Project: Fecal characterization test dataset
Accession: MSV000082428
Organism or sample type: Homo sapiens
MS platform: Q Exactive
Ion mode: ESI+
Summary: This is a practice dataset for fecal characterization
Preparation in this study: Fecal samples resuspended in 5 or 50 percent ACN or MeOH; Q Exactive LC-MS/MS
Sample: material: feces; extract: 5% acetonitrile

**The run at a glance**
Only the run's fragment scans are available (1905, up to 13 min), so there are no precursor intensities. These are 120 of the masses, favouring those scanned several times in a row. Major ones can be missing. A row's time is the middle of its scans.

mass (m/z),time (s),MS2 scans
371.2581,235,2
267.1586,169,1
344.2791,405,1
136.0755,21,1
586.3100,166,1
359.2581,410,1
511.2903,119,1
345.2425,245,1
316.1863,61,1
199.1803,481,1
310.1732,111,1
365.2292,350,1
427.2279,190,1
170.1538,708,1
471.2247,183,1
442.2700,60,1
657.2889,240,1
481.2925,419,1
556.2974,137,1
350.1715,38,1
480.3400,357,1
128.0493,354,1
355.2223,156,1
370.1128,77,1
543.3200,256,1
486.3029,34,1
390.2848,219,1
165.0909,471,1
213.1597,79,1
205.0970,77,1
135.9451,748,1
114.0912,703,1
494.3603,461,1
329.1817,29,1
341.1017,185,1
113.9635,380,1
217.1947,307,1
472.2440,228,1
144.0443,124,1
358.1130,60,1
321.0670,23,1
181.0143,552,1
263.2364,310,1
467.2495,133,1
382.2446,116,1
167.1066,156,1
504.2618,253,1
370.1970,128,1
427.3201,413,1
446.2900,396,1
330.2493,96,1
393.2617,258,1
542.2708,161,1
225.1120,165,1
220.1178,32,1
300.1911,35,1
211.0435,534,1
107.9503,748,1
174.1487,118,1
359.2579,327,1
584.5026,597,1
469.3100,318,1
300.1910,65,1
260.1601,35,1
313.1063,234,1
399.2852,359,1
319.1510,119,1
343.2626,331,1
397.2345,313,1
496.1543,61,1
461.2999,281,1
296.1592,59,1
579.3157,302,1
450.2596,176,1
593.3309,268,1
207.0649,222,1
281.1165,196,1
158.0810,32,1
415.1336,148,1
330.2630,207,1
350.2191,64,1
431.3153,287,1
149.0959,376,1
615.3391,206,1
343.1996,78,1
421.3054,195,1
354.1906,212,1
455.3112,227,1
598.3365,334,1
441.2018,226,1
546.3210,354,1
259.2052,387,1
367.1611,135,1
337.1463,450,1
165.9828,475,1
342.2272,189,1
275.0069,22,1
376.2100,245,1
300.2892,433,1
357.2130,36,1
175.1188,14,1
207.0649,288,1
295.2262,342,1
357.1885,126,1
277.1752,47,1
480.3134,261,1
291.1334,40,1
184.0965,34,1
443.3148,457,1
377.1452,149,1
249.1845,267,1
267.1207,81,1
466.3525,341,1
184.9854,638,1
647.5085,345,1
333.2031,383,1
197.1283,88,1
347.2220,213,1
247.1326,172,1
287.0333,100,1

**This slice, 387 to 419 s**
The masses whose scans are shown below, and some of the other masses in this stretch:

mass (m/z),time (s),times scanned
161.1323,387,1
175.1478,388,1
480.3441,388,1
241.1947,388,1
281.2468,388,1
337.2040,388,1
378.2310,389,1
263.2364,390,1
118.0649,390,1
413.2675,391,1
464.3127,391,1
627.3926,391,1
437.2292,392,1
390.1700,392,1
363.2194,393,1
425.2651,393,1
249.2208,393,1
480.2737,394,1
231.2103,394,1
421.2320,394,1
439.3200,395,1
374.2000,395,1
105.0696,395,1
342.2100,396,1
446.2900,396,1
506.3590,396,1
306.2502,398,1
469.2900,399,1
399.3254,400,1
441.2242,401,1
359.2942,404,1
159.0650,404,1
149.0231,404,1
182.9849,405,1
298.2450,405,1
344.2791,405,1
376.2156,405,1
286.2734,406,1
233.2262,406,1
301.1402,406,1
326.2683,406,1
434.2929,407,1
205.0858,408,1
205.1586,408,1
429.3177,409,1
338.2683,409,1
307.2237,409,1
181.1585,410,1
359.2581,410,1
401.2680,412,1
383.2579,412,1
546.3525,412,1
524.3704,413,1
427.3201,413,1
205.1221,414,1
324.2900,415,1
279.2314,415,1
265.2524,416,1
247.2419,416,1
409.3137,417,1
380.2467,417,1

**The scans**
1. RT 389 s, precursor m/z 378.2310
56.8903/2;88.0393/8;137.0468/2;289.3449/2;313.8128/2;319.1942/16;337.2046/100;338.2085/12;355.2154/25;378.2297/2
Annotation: Small ions: 88.0393 C3H6NO2+. Ranked ion formulas (unconfirmed): C18H36NO5S+, score 0.09. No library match.

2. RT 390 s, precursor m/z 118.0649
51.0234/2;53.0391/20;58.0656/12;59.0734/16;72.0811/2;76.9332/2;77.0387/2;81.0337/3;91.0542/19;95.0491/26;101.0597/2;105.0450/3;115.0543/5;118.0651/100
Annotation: Mass differences fit HCN to 91.0542. Composition C8H8N+; not identified further.

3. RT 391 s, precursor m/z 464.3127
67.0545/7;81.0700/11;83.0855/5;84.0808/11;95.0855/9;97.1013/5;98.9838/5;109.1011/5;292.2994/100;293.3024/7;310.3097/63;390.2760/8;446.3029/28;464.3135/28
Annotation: C23H47NO6P+; most likely C23H46NO6P as [M+H]+. No structure assigned. Estimated probability 0.98.
Structure candidates for C23H46NO6P [M+H]+, most likely first:
- 13% CCCCCC=CCC=CCCCCCCCCNCCOP(=O)(O)OCC(O)CO (in silico)
- 87% not listed

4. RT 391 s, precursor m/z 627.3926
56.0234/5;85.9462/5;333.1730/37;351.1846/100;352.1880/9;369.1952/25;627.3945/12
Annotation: Ranked ion formulas (unconfirmed): C34H61O6P2+, score 0.25. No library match.

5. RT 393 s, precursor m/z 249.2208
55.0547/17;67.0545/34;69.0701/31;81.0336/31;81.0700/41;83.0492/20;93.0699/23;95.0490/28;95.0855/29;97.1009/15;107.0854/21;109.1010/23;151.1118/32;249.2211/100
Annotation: Composition C17H29O+; not identified further. Estimated probability 1.00.

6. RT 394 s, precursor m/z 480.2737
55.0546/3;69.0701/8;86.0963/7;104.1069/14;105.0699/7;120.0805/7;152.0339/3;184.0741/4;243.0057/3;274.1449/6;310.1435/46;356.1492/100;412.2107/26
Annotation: C29H38NO5+ fits the precursor's mass; [M+H]+ of C29H37NO5. Structure not assigned.

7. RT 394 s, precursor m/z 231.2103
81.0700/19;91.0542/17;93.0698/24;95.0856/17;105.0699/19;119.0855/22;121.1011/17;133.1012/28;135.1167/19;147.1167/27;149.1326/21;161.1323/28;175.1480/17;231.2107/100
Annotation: Composition C17H27+; not identified further. Estimated probability 1.00.

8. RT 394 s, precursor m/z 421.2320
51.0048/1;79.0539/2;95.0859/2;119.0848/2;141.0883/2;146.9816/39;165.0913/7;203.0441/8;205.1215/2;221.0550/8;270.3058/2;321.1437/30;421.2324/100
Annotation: C18H39NaO7P+; most likely C18H39O7P as [M+Na]+. No structure assigned. Estimated probability 0.99.
Structure candidates for C18H39O7P [M+Na]+, most likely first:
- 17% Tri(butoxyethyl)phosphate, CCCCOCCOP(=O)(OCCOCCCC)OCCOCCCC
- 83% not listed

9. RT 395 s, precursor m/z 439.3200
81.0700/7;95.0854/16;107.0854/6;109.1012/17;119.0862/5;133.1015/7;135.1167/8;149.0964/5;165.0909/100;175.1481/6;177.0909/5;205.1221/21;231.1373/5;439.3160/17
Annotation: Composition C29H43O3+; not identified further. Estimated probability 1.00.

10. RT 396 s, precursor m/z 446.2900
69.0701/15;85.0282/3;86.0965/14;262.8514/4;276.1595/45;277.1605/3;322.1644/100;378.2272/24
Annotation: Level 4: C26H40NO5+.

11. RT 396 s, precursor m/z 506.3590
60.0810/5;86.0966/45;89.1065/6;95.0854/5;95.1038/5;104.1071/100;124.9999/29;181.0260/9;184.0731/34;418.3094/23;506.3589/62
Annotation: C26H53NO6P+; most likely C26H52NO6P as [M+H]+. No structure assigned. Estimated probability 0.92. Likely class: Glycerophospholipids.

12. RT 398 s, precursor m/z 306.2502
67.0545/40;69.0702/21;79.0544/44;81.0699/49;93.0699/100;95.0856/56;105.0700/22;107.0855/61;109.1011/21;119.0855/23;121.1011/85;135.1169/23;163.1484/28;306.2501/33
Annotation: Small ions: 95.0856 C7H11+, 93.0699 C7H9+, 81.0699 C6H9+, 79.0544 C6H7+, 67.0545 C5H7+. Formula: undetermined. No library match.

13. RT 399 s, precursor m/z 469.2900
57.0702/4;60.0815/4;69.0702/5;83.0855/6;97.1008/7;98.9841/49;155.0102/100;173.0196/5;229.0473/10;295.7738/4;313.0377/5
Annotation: [M+H]+ of LPG O-16:1, C22H45O8P. Estimated probability 0.91.

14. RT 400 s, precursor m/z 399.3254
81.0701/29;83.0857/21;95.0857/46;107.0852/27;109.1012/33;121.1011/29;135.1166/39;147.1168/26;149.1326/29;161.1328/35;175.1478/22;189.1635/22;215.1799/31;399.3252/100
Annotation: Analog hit: ChenoDeoxyCholic acid | CC(CCC(=O)O)C1CCC2C3C(O)CC4CC(O)CCC4(C)C3CCC12C | [M+H-2H2O]+ | delta +42.0470 | +C3H6. That gives C27H43O2+. Treat the relationship as a lead only.

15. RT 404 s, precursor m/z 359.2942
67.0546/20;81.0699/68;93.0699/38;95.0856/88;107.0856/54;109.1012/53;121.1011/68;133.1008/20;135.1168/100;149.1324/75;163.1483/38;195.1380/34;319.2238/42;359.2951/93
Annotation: C24H40O3, seen as [M+H-H2O]+. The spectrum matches Lithocholic acid, CC(CCC(=O)O)C1CCC2C3CCC4CC(O)CCC4(C)C3CCC12C (MSI level 2).

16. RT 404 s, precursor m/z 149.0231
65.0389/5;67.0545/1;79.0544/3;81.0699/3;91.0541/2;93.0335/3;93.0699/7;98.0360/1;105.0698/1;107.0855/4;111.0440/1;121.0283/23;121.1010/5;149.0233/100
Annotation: Composition C8H5O3+; not identified further. May be an in-source fragment. Estimated probability 1.00.

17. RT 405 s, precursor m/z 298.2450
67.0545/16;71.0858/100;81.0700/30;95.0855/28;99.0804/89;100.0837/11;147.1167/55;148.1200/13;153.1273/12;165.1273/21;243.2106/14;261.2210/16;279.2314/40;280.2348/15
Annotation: Ion formula probably C18H33O3+. What was isolated is the M+1 isotope of that ion. Estimated probability 0.87.

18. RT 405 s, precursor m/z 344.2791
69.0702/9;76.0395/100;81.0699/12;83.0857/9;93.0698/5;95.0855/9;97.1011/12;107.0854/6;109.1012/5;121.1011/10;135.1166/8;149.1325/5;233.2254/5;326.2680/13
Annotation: Composition C19H38NO4+; not identified further. Estimated probability 1.00.

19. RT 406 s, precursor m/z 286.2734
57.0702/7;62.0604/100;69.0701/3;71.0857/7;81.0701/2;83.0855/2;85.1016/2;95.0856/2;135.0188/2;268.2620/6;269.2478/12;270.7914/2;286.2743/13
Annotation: C17H35NO2, seen as [M+H]+. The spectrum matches Pentadecanoyl Ethanolamide, CCCCCCCCCCCCCCC(=O)NCCO (MSI level 2). Lipid shorthand: NAE 15:0. The spectrum does not place double bonds or branches.

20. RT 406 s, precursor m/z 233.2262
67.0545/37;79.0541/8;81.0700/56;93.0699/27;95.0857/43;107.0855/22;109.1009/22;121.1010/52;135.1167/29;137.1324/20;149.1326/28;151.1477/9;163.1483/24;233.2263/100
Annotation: Composition C17H29+; not identified further. Estimated probability 1.00.

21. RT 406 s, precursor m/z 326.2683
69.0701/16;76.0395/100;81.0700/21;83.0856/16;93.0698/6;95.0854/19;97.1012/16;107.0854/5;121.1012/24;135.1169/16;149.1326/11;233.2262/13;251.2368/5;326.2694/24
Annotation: Composition C19H36NO3+; not identified further. Estimated probability 1.00.

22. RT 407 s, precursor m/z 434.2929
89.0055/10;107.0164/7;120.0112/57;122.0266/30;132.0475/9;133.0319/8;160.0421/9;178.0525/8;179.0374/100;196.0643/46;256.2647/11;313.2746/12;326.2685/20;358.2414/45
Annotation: C22H44NO5S+; most likely C22H43NO5S as [M+H]+. No structure assigned. Estimated probability 0.98.
Structure candidates for C22H43NO5S [M+H]+, most likely first:
- 50% CCCCCCCCCCCCCCCC(=O)NC(CSCC(O)CO)C(=O)O
- 9% CCCCCCCCCCCCCCCC(=O)NC(CSC(CO)CO)C(=O)O
- 41% not listed

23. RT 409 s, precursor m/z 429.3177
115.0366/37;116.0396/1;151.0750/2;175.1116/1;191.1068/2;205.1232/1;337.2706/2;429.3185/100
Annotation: C22H46NaO6+; most likely C22H46O6 as [M+Na]+. No structure assigned. Estimated probability 0.75.

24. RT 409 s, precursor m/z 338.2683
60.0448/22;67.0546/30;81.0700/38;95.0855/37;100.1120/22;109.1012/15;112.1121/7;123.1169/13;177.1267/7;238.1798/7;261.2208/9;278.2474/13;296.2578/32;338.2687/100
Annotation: Composition C20H36NO3+; not identified further. Estimated probability 1.00.

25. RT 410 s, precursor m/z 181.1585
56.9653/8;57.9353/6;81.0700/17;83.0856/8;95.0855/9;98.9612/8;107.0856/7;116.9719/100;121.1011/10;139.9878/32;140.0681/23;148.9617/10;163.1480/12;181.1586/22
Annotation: Mass differences fit H2O to 163.1480. Composition C12H21O+; not identified further. Some main peaks are unassigned, so the spectrum may be mixed.

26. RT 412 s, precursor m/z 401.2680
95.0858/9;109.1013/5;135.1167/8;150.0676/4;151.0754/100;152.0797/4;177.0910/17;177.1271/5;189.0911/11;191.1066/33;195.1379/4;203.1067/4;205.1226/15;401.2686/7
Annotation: Composition C25H37O4+; not identified further. Estimated probability 1.00.

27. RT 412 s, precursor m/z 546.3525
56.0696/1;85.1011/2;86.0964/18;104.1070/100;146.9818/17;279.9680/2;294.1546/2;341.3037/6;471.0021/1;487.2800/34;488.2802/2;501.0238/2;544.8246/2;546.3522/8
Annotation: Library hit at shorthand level: LPC 18:0 | C26H54NO7P | [M+Na]+.

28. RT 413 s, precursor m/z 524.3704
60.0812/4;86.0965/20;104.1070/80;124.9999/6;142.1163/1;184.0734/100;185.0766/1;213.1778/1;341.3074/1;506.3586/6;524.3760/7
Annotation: Comes out with scan 27, and the two masses fit one molecule, C26H54NO7P, as [M+Na]+ there and [M+H]+ here. Level 3: LPC 18:0 | C26H54NO7P | [M+H]+.

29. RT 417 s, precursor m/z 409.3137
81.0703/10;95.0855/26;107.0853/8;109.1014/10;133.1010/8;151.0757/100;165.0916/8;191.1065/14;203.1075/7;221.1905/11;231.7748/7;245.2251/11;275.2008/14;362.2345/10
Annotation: Small ions: 151.0757 C9H11O2+, 133.1010 C10H13+, 109.1014 C8H13+, 95.0855 C7H11+, 81.0703 C6H9+. Formula: undetermined. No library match.

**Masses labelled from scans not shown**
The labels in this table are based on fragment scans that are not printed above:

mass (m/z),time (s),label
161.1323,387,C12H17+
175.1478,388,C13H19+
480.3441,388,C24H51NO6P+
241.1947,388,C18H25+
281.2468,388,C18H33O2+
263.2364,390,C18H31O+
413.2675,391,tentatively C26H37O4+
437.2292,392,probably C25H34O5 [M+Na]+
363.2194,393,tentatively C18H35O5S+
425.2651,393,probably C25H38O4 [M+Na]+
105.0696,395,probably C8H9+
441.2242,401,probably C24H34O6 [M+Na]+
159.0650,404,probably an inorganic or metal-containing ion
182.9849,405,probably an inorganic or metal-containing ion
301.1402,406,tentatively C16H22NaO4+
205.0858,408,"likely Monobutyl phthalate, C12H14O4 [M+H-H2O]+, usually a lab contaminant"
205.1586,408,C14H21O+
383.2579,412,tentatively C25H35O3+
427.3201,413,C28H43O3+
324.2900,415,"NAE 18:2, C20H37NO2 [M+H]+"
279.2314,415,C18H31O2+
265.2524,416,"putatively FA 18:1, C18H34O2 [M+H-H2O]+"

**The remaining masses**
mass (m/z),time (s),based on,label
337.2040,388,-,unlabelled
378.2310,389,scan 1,unlabelled
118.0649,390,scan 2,probably C8H8N+
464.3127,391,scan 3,probably C23H46NO6P [M+H]+
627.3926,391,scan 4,unlabelled
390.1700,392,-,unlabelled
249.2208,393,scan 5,C17H29O+
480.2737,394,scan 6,probably C29H37NO5 [M+H]+
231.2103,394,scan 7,C17H27+
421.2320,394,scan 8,probably C18H39O7P [M+Na]+
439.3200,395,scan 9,C29H43O3+
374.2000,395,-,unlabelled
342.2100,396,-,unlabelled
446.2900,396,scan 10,C26H40NO5+
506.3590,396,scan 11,probably C26H52NO6P [M+H]+
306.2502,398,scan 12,unlabelled
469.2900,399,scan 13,"LPG O-16:1, C22H45O8P [M+H]+"
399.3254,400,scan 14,C27H43O2+
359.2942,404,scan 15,"putatively Lithocholic acid, C24H40O3 [M+H-H2O]+"
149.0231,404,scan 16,C8H5O3+
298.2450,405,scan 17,perhaps an isotope peak of C18H33O3+
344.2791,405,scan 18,C19H38NO4+
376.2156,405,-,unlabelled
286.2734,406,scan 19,"putatively Pentadecanoyl Ethanolamide or an isomer, C17H35NO2 [M+H]+"
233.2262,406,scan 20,C17H29+
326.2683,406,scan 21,C19H36NO3+
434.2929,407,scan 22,probably C22H43NO5S [M+H]+
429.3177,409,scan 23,probably C22H46O6 [M+Na]+
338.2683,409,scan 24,C20H36NO3+
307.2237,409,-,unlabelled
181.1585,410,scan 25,probably C12H21O+ (the spectrum may be mixed)
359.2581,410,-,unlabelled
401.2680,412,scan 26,C25H37O4+
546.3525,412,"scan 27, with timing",probably [M+Na]+ of the molecule that gives 524.3704 (LPC 18:0)
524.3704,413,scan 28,"LPC 18:0, C26H54NO7P [M+H]+"
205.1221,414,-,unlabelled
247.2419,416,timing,probably [M+H-2H2O]+ of the molecule that gives 265.2524 (putatively FA 18:1)
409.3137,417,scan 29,unlabelled
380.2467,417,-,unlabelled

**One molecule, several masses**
- At 413 s, 2 masses probably come from one molecule, LPC 18:0 (C26H54NO7P): 524.3704 [M+H]+ and 546.3525 [M+Na]+.
- At 416 s, 2 masses probably come from one molecule, putatively FA 18:1 (C18H34O2): 265.2524 [M+H-H2O]+ and 247.2419 [M+H-2H2O]+.